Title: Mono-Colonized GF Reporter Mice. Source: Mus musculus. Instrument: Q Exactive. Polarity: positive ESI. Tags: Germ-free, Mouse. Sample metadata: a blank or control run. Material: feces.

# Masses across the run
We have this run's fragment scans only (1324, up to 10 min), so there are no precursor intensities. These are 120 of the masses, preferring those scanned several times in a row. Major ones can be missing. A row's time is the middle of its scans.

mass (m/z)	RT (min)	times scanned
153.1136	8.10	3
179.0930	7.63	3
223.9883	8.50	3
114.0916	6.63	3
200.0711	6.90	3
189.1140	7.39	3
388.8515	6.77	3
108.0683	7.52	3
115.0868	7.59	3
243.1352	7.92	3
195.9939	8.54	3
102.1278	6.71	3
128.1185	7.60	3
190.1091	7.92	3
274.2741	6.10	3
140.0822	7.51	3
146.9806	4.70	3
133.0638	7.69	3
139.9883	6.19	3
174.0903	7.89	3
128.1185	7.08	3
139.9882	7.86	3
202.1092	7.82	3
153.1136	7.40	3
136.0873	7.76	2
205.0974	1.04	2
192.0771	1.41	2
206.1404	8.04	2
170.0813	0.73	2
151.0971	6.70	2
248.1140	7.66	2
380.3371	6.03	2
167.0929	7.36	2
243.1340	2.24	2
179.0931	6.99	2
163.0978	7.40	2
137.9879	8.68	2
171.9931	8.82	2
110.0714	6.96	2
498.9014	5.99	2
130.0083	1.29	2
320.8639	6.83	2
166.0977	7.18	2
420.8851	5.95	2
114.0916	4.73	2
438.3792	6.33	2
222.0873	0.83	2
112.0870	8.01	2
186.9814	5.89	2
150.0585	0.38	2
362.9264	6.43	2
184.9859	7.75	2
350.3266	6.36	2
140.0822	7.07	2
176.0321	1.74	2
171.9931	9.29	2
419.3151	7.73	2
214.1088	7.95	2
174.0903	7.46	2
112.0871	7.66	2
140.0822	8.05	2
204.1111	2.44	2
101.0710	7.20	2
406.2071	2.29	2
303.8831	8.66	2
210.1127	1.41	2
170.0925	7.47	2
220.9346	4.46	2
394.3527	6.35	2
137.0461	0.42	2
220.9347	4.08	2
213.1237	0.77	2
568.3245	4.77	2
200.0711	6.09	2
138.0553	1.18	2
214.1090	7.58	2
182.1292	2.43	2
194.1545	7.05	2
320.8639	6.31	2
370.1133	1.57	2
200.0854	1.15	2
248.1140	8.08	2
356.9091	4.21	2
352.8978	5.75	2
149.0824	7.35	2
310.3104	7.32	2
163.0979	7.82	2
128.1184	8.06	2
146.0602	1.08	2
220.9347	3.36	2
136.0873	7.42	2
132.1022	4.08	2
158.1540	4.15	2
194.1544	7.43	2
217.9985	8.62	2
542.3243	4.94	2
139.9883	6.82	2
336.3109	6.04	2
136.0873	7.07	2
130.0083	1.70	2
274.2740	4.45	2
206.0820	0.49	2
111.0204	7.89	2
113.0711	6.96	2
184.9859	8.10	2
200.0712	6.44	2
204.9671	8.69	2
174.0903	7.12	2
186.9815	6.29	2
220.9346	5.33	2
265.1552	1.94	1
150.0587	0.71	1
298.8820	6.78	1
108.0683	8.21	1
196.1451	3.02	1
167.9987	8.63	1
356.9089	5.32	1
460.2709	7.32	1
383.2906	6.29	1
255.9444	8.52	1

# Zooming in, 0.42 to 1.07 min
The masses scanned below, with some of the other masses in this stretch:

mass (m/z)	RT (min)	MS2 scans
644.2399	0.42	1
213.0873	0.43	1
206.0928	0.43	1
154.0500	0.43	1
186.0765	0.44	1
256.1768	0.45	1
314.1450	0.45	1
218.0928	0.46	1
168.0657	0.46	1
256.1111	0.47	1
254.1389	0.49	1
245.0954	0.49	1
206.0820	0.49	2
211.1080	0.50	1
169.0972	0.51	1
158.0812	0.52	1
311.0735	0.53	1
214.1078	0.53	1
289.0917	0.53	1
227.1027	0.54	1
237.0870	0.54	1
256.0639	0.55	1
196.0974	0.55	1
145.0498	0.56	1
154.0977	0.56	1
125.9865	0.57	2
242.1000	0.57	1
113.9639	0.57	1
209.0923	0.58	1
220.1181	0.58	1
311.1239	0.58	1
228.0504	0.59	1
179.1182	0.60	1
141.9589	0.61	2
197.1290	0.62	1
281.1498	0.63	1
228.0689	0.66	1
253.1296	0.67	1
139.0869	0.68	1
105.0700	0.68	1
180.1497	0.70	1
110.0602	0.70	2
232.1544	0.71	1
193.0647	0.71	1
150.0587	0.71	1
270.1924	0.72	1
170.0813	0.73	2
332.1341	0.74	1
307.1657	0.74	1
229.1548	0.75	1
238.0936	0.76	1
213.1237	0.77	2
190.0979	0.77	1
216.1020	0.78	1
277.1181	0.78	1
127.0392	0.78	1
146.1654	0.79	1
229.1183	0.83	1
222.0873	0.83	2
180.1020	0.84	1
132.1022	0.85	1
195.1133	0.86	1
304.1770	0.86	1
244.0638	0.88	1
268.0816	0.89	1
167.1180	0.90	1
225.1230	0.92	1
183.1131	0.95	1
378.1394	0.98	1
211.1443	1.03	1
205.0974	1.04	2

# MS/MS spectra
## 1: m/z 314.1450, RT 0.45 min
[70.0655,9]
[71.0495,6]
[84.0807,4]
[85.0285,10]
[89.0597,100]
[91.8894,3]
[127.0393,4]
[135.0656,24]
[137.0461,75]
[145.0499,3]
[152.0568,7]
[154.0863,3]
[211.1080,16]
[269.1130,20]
C11H24NO9+; most likely C11H20O9 as [M+NH4]+. No structure assigned. This scan alone may not settle the call.
Assigned peaks:
- 71.0495 C4H7O+
- 85.0285 C4H5O2+
- 89.0597 C4H9O2+
- 135.0656 C5H11O4+

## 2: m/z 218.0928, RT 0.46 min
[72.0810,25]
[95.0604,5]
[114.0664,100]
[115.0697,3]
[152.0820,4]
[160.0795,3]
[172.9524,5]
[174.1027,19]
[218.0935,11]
Ion formula probably C11H12N3O2+. The call may need more than this one scan.
Assigned peaks:
- 95.0604 C5H7N2+
- 114.0664 C4H8N3O+
- 152.0820 C7H10N3O+ (loss of C4H2O)
- 174.1027 C10H12N3+ (loss of CO2)
- 218.0935 precursor

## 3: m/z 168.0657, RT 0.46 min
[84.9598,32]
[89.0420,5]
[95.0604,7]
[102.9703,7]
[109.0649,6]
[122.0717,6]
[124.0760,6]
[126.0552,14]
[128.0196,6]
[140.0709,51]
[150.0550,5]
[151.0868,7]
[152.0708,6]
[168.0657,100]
Composition C8H10NO3+; not identified further.
Assigned peaks:
- 109.0649 C7H9O+ (loss of CHNO2)
- 124.0760 C7H10NO+ (loss of CO2)
- 126.0552 C6H8NO2+ (loss of C2H2O)
- 140.0709 C7H10NO2+ (loss of CO)
- 150.0550 C8H8NO2+ (loss of H2O)
- 168.0657 precursor

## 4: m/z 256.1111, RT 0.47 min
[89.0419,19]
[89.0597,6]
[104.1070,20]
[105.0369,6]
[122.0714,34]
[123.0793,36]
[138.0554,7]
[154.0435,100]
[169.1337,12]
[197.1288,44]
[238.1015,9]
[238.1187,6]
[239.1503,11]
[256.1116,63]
Tentative formulas, best first: C11H18N3O2S+ 0.73. Top candidate: [M+H]+ of C11H17N3O2S. Under C11H18N3O2S+: fragments: 238.1015 C11H16N3OS+, 197.1288 C10H17N2O2+, 169.1337 C9H17N2O+, 154.0435 C6H8N3S+, 138.0554 C7H8NO2+, 122.0714 C6H8N3+, 105.0369 C4H9OS+, 104.1070 C5H14NO+, 89.0419 C4H9S+.

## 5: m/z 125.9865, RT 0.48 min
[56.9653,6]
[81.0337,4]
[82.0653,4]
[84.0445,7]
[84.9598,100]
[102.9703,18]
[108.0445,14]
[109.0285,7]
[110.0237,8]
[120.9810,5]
Reads as calcium adduct ion (CaC3H4NO2+).

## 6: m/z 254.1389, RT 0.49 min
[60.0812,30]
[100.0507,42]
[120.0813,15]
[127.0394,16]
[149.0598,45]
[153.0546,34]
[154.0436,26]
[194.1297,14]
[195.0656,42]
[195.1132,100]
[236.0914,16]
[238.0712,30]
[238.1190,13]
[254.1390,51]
Ion formula probably C13H20NO4+. The call may need more than this one scan.

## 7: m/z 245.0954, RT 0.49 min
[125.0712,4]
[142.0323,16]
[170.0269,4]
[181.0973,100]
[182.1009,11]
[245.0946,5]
Composition C10H17N2O3S+; not identified further. Likely class: Carboxylic acids and derivatives.
Structure candidates for C10H16N2O3S [M+H]+, most likely first:
- Cyclo(L-Pro-OMet), C[S+]([O-])CCC1NC(=O)C2CCCN2C1=O, p=0.10
- something else, p=0.90
Assigned peaks:
- 125.0712 C6H9N2O+
- 142.0323 C6H8NOS+
- 181.0973 C9H13N2O2+ (loss of CH4OS)
- 245.0946 precursor

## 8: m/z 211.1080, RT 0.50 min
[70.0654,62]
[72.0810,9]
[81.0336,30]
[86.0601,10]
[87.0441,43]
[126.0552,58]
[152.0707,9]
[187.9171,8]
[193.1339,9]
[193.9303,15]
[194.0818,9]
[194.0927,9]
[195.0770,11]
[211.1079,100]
Composition C10H15N2O3+; not identified further.
Assigned peaks:
- 70.0654 C4H8N+
- 72.0810 C4H10N+
- 81.0336 C5H5O+
- 86.0601 C4H8NO+
- 87.0441 C4H7O2+
- 126.0552 C6H8NO2+ (loss of C4H7NO)
- 152.0707 C8H10NO2+ (loss of C2H5NO)
- 194.0818 C10H12NO3+ (loss of NH3)
- 195.0770 C9H11N2O3+ (loss of CH4)
- 211.1079 precursor

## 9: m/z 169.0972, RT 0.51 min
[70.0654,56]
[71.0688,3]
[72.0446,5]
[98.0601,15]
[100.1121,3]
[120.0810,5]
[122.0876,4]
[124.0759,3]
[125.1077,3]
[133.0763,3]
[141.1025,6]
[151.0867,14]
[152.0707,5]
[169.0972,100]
Tentatively Cyclo(-Ala-Pro), CC1N=C(O)C2CCCN2C1=O (C8H12N2O2, [M+H]+). Likely class: Carboxylic acids and derivatives.
Structure candidates for C8H12N2O2 [M+H]+, most likely first:
- Cyclo(-Ala-Pro), CC1N=C(O)C2CCCN2C1=O, p=0.68
- something else, p=0.32
Assigned peaks:
- 70.0654 C4H8N+ (loss of C4H5NO2)
- 72.0446 C3H6NO+ (loss of C5H7NO)
- 98.0601 C5H8NO+ (loss of C3H5NO)
- 124.0759 C7H10NO+ (loss of CH3NO)
- 125.1077 C7H13N2+ (loss of CO2)
- 133.0763 C8H9N2+ (loss of 2 H2O)
- 141.1025 C7H13N2O+ (loss of CO)
- 151.0867 C8H11N2O+ (loss of H2O)
- 152.0707 C8H10NO2+ (loss of NH3)
- 169.0972 precursor

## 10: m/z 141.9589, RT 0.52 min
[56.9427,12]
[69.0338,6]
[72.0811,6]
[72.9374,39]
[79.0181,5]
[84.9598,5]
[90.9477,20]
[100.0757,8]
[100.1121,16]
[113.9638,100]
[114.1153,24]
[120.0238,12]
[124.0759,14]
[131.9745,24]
Reads as inorganic or metal-containing ion.

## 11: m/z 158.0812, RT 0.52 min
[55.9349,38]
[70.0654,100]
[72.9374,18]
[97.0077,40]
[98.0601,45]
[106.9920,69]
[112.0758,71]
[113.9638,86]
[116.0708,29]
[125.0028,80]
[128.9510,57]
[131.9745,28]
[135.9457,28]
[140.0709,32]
Likely N-acetylproline, CC(=O)N1CCCC1C(=O)O (C7H11NO3, [M+H]+). Much of the strong signal is not assigned to this ion.

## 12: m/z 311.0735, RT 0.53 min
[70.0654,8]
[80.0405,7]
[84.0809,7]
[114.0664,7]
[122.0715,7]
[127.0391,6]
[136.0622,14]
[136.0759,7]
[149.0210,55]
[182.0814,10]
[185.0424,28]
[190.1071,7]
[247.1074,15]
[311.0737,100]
Tentative formulas, best first: C10H11N6O6+ 0.23. Precursor loses C6H10O5 to 149.0210. Small ions: 136.0759 C8H10NO+, 136.0622 C5H6N5+, 127.0391 C6H7O3+, 122.0715 C6H8N3+, 114.0664 C4H8N3O+, 84.0809 C5H10N+, 70.0654 C4H8N+. Possible markers: 136.0622 (protonated adenine), 70.0654 (proline immonium).

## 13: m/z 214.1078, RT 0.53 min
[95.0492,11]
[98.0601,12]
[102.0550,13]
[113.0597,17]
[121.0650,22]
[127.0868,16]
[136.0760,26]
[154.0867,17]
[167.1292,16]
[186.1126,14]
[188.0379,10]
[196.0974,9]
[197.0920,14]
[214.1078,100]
Composition C10H16NO4+; not identified further.
Assigned peaks:
- 95.0492 C6H7O+
- 98.0601 C5H8NO+
- 102.0550 C4H8NO2+
- 113.0597 C6H9O2+
- 121.0650 C8H9O+ (loss of C2H7NO3)
- 136.0760 C8H10NO+ (loss of C2H6O3)
- 154.0867 C8H12NO2+ (loss of C2H4O2)
- 186.1126 C9H16NO3+ (loss of CO)
- 196.0974 C10H14NO3+ (loss of H2O)
- 214.1078 precursor

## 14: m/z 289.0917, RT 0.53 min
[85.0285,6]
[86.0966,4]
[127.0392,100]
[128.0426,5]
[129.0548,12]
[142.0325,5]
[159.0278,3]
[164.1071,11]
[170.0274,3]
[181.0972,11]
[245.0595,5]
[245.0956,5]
Ion formula probably C12H17O8+. This ion alone may not settle the call.
Assigned peaks:
- 85.0285 C4H5O2+
- 127.0392 C6H7O3+
- 129.0548 C6H9O3+

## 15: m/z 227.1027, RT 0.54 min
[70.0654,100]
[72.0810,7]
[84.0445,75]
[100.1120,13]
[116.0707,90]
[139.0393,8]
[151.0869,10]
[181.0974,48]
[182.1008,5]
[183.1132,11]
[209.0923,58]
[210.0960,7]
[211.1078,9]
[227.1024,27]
Level 2: PyroGlu-Pro | C10H14N2O4 | [M+H]+ | O=C1CCC(C(=O)N2CCCC2C(=O)O)N1. Compound class: Organic acids and derivatives > Carboxylic acids and derivatives.
Assigned peaks:
- 70.0654 C4H8N+ pyrrolinium (proline/pyrrolidine immonium)
- 72.0810 C4H10N+
- 84.0445 C4H6NO+ (piece *C1CCC(=O)N1)
- 116.0707 C5H10NO2+
- 139.0393 C7H7O3+ (loss of C3H8N2O)
- 181.0974 C9H13N2O2+ (loss of CH2O2)
- 183.1132 C9H15N2O2+ (loss of CO2)
- 209.0923 C10H13N2O3+ (loss of H2O)
- 227.1024 precursor

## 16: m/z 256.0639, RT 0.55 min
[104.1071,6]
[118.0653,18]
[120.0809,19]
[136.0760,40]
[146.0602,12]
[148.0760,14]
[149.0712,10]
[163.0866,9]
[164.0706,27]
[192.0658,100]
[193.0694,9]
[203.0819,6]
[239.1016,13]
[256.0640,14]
Tentative formulas, best first: C11H14NO4S+ 0.63. Top candidate: [M+H]+ of C11H13NO4S. Under C11H14NO4S+: assigned product ions: 192.0658 C10H10NO3+, 164.0706 C9H10NO2+, 148.0760 C9H10NO+, 146.0602 C9H8NO+, 136.0760 C8H10NO+, 120.0809 C8H10N+, 118.0653 C8H8N+.

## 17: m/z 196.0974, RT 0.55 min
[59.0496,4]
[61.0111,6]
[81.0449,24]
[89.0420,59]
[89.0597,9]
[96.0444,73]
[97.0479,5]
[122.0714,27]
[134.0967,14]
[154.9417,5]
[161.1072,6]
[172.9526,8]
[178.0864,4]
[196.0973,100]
Ion formula probably C10H14NO3+.

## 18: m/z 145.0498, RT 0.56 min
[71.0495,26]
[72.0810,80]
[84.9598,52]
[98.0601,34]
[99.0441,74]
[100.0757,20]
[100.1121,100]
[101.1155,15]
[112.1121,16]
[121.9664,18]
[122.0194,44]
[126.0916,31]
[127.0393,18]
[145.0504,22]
Precursor loses H2O to 127.0393, CH2O2 to 99.0441, C2H2O3 to 71.0495. Small ions: 127.0393 C6H7O3+, 99.0441 C5H7O2+, 71.0495 C4H7O+.

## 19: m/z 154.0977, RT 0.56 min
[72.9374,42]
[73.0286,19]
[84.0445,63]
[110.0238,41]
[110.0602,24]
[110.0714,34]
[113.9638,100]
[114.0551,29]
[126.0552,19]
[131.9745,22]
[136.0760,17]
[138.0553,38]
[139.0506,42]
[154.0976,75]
Ion formula probably C7H12N3O+. Much of the strong signal is not assigned to this ion.

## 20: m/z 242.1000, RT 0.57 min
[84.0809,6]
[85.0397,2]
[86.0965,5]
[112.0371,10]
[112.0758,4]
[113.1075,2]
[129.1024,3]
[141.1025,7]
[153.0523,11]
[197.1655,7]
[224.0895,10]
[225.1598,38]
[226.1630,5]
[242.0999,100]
Composition C9H17NNaO5+; not identified further.

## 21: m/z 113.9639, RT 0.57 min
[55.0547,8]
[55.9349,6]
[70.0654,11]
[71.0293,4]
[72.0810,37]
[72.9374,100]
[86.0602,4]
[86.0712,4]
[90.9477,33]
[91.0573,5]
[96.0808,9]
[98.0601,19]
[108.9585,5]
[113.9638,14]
Reads as iron adduct ion (FeC2H4NO+). This scan alone may not settle the call.

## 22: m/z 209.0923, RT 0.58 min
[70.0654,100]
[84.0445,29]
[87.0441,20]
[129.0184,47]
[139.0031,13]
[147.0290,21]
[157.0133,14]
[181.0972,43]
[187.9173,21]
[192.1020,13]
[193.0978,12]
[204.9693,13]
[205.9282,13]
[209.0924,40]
Appears at about the same time as scan 15, and the two masses fit one molecule, C10H14N2O4, as [M+H]+ there and [M+H-H2O]+ here. The ion is then C10H13N2O3+.
Assigned peaks:
- 70.0654 C4H8N+
- 84.0445 C4H6NO+
- 87.0441 C4H7O2+
- 181.0972 C9H13N2O2+ (loss of CO)
- 209.0924 precursor

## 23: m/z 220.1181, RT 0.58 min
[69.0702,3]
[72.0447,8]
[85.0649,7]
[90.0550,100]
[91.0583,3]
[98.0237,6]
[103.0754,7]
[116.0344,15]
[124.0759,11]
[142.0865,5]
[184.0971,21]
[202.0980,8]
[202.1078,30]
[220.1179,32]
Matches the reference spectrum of pantothenic acid. Formula C9H17NO5, ion [M+H]+, structure O=C(NCCC(=O)O)C(O)C(C)(C)CO. Belongs to Organic oxygen compounds / Organooxygen compounds.
Assigned peaks:
- 69.0702 C5H9+
- 72.0447 C3H6NO+
- 85.0649 C5H9O+
- 90.0550 C3H8NO2+
- 98.0237 C4H4NO2+
- 103.0754 C5H11O2+ (piece *C(O)C(C)(C)CO)
- 116.0344 C4H6NO3+ (piece *C(=O)NCCC(=O)O)
- 124.0759 C7H10NO+
- 142.0865 C7H12NO2+ (loss of C2H6O3)
- 184.0971 C9H14NO3+ (loss of 2 H2O)
- 202.1078 C9H16NO4+ (loss of H2O)
- 220.1179 precursor

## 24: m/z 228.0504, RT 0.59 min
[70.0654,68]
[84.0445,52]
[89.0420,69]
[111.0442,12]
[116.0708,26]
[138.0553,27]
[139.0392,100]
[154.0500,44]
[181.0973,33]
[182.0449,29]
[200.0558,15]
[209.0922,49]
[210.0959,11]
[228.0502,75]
Ion formula probably C9H10NO6+.
Assigned peaks:
- 84.0445 C4H6NO+
- 111.0442 C6H7O2+
- 138.0553 C7H8NO2+ (loss of C2H2O4)
- 139.0392 C7H7O3+ (loss of C2H3NO3)
- 154.0500 C7H8NO3+ (loss of C2H2O3)
- 182.0449 C8H8NO4+ (loss of CH2O2)
- 200.0558 C8H10NO5+ (loss of CO)
- 228.0502 precursor

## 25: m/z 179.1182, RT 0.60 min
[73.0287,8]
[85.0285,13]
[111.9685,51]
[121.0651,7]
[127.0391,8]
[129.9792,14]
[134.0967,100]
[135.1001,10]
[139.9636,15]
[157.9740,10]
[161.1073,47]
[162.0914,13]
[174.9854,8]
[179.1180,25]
Ion formula probably C10H15N2O+. This ion alone may not settle the call.
Assigned peaks:
- 121.0651 C8H9O+ (loss of C2H6N2)
- 134.0967 C9H12N+ (loss of CH3NO)
- 161.1073 C10H13N2+ (loss of H2O)
- 162.0914 C10H12NO+ (loss of NH3)
- 179.1180 precursor

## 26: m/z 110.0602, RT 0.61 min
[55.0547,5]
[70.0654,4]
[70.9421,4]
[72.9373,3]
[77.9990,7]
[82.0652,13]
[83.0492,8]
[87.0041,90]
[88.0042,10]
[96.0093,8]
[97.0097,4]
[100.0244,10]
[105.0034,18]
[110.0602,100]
Composition C6H8NO+; not identified further. Possibly formed in the source. Much of the strong signal is not assigned to this ion.

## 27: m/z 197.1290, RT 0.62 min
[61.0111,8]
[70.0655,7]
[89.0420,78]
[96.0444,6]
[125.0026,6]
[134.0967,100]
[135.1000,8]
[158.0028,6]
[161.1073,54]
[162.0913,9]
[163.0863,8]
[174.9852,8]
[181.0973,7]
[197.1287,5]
Ion formula probably C10H17N2O2+.
Structure candidates, most likely first:
- fusaric acid, CCCCc1ccc(C(=O)O)nc1 as [M+NH4]+, p=0.08
- Amyclenomycin, NC1C=CC(CCC(N)C(=O)O)C=C1 as [M+H]+, p=0.05
- something else, p=0.87
Assigned peaks:
- 70.0655 C4H8N+
- 96.0444 C5H6NO+
- 134.0967 C9H12N+ (loss of CH5NO2)
- 161.1073 C10H13N2+ (loss of 2 H2O)
- 162.0913 C10H12NO+ (loss of H2O + NH3)
- 163.0863 C9H11N2O+
- 181.0973 C9H13N2O2+ (loss of CH4)
- 197.1287 precursor

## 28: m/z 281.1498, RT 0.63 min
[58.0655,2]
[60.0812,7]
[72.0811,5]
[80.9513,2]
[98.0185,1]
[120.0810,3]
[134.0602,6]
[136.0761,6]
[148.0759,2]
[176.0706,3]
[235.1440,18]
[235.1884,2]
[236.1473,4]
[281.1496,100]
Composition C14H21N2O4+; not identified further. Likely class: Carboxylic acids and derivatives. This scan alone may not settle the call.
Assigned peaks:
- 58.0655 C3H8N+
- 60.0812 C3H10N+
- 72.0811 C4H10N+
- 120.0810 C8H10N+
- 134.0602 C8H8NO+
- 136.0761 C8H10NO+
- 148.0759 C9H10NO+
- 176.0706 C10H10NO2+
- 235.1440 C13H19N2O2+ (loss of CH2O2)
- 281.1496 precursor

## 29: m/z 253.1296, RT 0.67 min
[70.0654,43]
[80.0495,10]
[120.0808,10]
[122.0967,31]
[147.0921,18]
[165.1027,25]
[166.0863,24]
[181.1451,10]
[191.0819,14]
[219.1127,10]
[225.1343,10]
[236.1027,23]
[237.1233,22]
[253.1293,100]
C11H17N4O3+; most likely C11H16N4O3 as [M+H]+. No structure assigned.
Assigned peaks:
- 70.0654 C4H8N+
- 80.0495 C5H6N+
- 120.0808 C8H10N+
- 122.0967 C8H12N+
- 147.0921 C9H11N2+
- 165.1027 C9H13N2O+ (loss of C2H4N2O2)
- 166.0863 C9H12NO2+ (loss of C2H5N3O)
- 181.1451 C9H17N4+ (loss of C2O3)
- 191.0819 C10H11N2O2+ (loss of CH6N2O)
- 225.1343 C10H17N4O2+ (loss of CO)
- 236.1027 C11H14N3O3+ (loss of NH3)
- 253.1293 precursor

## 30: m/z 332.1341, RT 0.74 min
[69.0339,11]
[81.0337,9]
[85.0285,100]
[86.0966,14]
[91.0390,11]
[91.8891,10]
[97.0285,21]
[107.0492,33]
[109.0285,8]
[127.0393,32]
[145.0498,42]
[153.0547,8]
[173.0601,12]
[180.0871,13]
C14H22NO8+; most likely C14H18O8 as [M+NH4]+. No structure assigned. Likely class: Organooxygen compounds.
Structure candidates for C14H18O8 [M+NH4]+, most likely first:
- O=C(O)Cc1ccc(OC2OC(CO)C(O)C(O)C2O)cc1, p=0.14
- 2-Hydroxyphenylacetic acid O-b-glucoside, O=C(O)Cc1ccccc1OC1OC(CO)C(O)C(O)C1O, p=0.03
- something else, p=0.83
Assigned peaks:
- 69.0339 C4H5O+
- 81.0337 C5H5O+
- 85.0285 C4H5O2+
- 91.0390 C3H7O3+
- 97.0285 C5H5O2+
- 107.0492 C7H7O+
- 109.0285 C6H5O2+
- 127.0393 C6H7O3+
- 145.0498 C6H9O4+
- 153.0547 C8H9O3+
- 173.0601 C11H9O2+
- 180.0871 C6H14NO5+

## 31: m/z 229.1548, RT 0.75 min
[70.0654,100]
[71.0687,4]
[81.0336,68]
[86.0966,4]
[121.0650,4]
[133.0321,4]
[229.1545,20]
C11H21N2O3+; most likely C11H20N2O3 as [M+H]+. No structure assigned.
Assigned peaks:
- 70.0654 C4H8N+
- 81.0336 C5H5O+
- 86.0966 C5H12N+
- 229.1545 precursor

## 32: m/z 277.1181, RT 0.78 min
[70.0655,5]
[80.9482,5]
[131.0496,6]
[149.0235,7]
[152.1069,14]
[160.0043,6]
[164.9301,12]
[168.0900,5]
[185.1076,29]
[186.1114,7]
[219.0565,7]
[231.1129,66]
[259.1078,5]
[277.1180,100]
C14H17N2O4+; most likely C14H16N2O4 as [M+H]+. No structure assigned.
Assigned peaks:
- 70.0655 C4H8N+
- 131.0496 C9H7O+
- 149.0235 C8H5O3+
- 152.1069 C9H14NO+
- 185.1076 C12H13N2+ (loss of C2H4O4)
- 231.1129 C13H15N2O2+ (loss of CH2O2)
- 259.1078 C14H15N2O3+ (loss of H2O)
- 277.1180 precursor

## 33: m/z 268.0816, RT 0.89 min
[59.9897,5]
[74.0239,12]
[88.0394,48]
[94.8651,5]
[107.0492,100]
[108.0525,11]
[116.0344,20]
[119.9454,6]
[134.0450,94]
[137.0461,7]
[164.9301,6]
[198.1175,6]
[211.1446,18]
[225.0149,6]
C12H14NO6+; most likely C12H13NO6 as [M+H]+. No structure assigned. Likely class: Carboxylic acids and derivatives.
Structure candidates for C12H13NO6 [M+H]+, most likely first:
- 2-[[2-(4-hydroxyphenyl)acetyl]amino]butanedioic acid, O=C(O)CC(NC(=O)Cc1ccc(O)cc1)C(=O)O (in silico), p=0.21
- something else, p=0.79
Assigned peaks:
- 74.0239 C2H4NO2+
- 88.0394 C3H6NO2+
- 107.0492 C7H7O+
- 116.0344 C4H6NO3+
- 134.0450 C4H8NO4+

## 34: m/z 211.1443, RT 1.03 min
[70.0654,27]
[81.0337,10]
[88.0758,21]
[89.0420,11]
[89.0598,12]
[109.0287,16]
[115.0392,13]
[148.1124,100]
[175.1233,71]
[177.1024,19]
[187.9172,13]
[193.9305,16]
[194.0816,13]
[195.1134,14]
Ion formula probably C11H19N2O2+.
Assigned peaks:
- 70.0654 C4H8N+
- 81.0337 C5H5O+
- 88.0758 C4H10NO+
- 109.0287 C6H5O2+
- 148.1124 C10H14N+ (loss of CH5NO2)
- 175.1233 C11H15N2+ (loss of 2 H2O)
- 177.1024 C10H13N2O+
- 195.1134 C10H15N2O2+ (loss of CH4)

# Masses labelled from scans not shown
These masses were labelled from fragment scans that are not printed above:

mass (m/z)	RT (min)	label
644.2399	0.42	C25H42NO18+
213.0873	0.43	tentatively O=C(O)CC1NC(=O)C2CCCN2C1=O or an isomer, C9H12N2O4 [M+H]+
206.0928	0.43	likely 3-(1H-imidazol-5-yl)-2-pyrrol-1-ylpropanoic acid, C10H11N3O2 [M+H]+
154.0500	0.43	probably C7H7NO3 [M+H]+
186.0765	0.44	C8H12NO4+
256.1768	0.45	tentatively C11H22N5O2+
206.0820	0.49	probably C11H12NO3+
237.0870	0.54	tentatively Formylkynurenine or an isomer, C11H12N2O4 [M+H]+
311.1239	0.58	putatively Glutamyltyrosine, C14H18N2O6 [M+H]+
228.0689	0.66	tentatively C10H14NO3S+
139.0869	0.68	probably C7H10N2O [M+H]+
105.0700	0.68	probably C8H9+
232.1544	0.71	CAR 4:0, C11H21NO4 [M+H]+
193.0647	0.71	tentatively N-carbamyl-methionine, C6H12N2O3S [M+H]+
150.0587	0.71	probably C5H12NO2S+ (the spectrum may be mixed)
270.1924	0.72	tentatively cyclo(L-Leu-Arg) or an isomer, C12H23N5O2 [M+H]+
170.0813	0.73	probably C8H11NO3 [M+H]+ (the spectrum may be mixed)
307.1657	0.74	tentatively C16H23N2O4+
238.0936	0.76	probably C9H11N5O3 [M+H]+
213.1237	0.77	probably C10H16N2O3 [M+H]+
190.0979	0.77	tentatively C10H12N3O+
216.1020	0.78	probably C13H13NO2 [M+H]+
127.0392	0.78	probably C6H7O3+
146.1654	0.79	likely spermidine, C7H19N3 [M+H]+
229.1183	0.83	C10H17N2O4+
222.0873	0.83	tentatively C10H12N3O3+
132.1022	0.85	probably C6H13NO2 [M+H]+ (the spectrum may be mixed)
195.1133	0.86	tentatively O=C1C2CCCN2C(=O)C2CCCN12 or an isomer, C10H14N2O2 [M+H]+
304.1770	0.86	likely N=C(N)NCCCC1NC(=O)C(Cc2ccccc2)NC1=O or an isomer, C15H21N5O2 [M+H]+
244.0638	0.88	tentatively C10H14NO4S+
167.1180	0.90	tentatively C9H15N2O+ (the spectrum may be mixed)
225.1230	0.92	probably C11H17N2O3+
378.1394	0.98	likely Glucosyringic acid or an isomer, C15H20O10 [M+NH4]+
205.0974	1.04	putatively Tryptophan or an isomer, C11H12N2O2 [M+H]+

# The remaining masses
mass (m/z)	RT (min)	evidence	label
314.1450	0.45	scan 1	probably C11H20O9 [M+NH4]+
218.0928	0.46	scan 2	tentatively C11H12N3O2+
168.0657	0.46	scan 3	C8H10NO3+
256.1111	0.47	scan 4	not assigned
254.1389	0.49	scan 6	tentatively C13H20NO4+
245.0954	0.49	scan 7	C10H17N2O3S+
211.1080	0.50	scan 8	C10H15N2O3+
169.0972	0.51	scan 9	tentatively Cyclo(-Ala-Pro), C8H12N2O2 [M+H]+
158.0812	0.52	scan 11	likely N-acetylproline, C7H11NO3 [M+H]+ (the spectrum may be mixed)
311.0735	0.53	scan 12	not assigned
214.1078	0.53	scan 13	C10H16NO4+
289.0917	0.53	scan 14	tentatively C12H17O8+
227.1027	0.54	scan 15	putatively PyroGlu-Pro, C10H14N2O4 [M+H]+
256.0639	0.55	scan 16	not assigned
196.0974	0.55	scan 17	tentatively C10H14NO3+
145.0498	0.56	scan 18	not assigned
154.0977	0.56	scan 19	tentatively C7H12N3O+ (the spectrum may be mixed)
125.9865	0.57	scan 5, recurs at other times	probably a calcium adduct ion (perhaps background, or a peak's tail)
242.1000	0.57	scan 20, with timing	probably [M+Na]+ of the molecule that gives 220.1181 (putatively pantothenic acid)
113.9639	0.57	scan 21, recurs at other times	probably an iron adduct ion (perhaps background, or a peak's tail)
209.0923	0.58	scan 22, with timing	probably [M+H-H2O]+ of the molecule that gives 227.1027 (putatively PyroGlu-Pro)
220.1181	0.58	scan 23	putatively pantothenic acid, C9H17NO5 [M+H]+
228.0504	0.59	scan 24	tentatively C9H10NO6+
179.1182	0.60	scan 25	tentatively C10H15N2O+
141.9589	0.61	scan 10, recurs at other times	probably an inorganic or metal-containing ion (perhaps background, or a peak's tail)
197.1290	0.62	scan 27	tentatively C10H17N2O2+
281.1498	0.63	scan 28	probably C14H21N2O4+
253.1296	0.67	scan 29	probably C11H16N4O3 [M+H]+
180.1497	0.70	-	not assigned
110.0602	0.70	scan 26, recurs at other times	probably C6H8NO+ (the spectrum may be mixed) (perhaps background, or a peak's tail)
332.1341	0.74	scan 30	probably C14H18O8 [M+NH4]+
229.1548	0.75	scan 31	probably C11H20N2O3 [M+H]+
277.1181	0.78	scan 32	probably C14H16N2O4 [M+H]+
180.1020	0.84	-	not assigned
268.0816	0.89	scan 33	probably C12H13NO6 [M+H]+
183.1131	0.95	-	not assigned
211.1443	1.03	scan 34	tentatively C11H19N2O2+

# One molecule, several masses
- At 0.54 min, 2 masses probably come from one molecule, putatively PyroGlu-Pro (C10H14N2O4): 227.1027 [M+H]+ and 209.0923 [M+H-H2O]+.
- At 0.58 min, 2 masses probably come from one molecule, putatively pantothenic acid (C9H17NO5): 220.1181 [M+H]+ and 242.1000 [M+Na]+.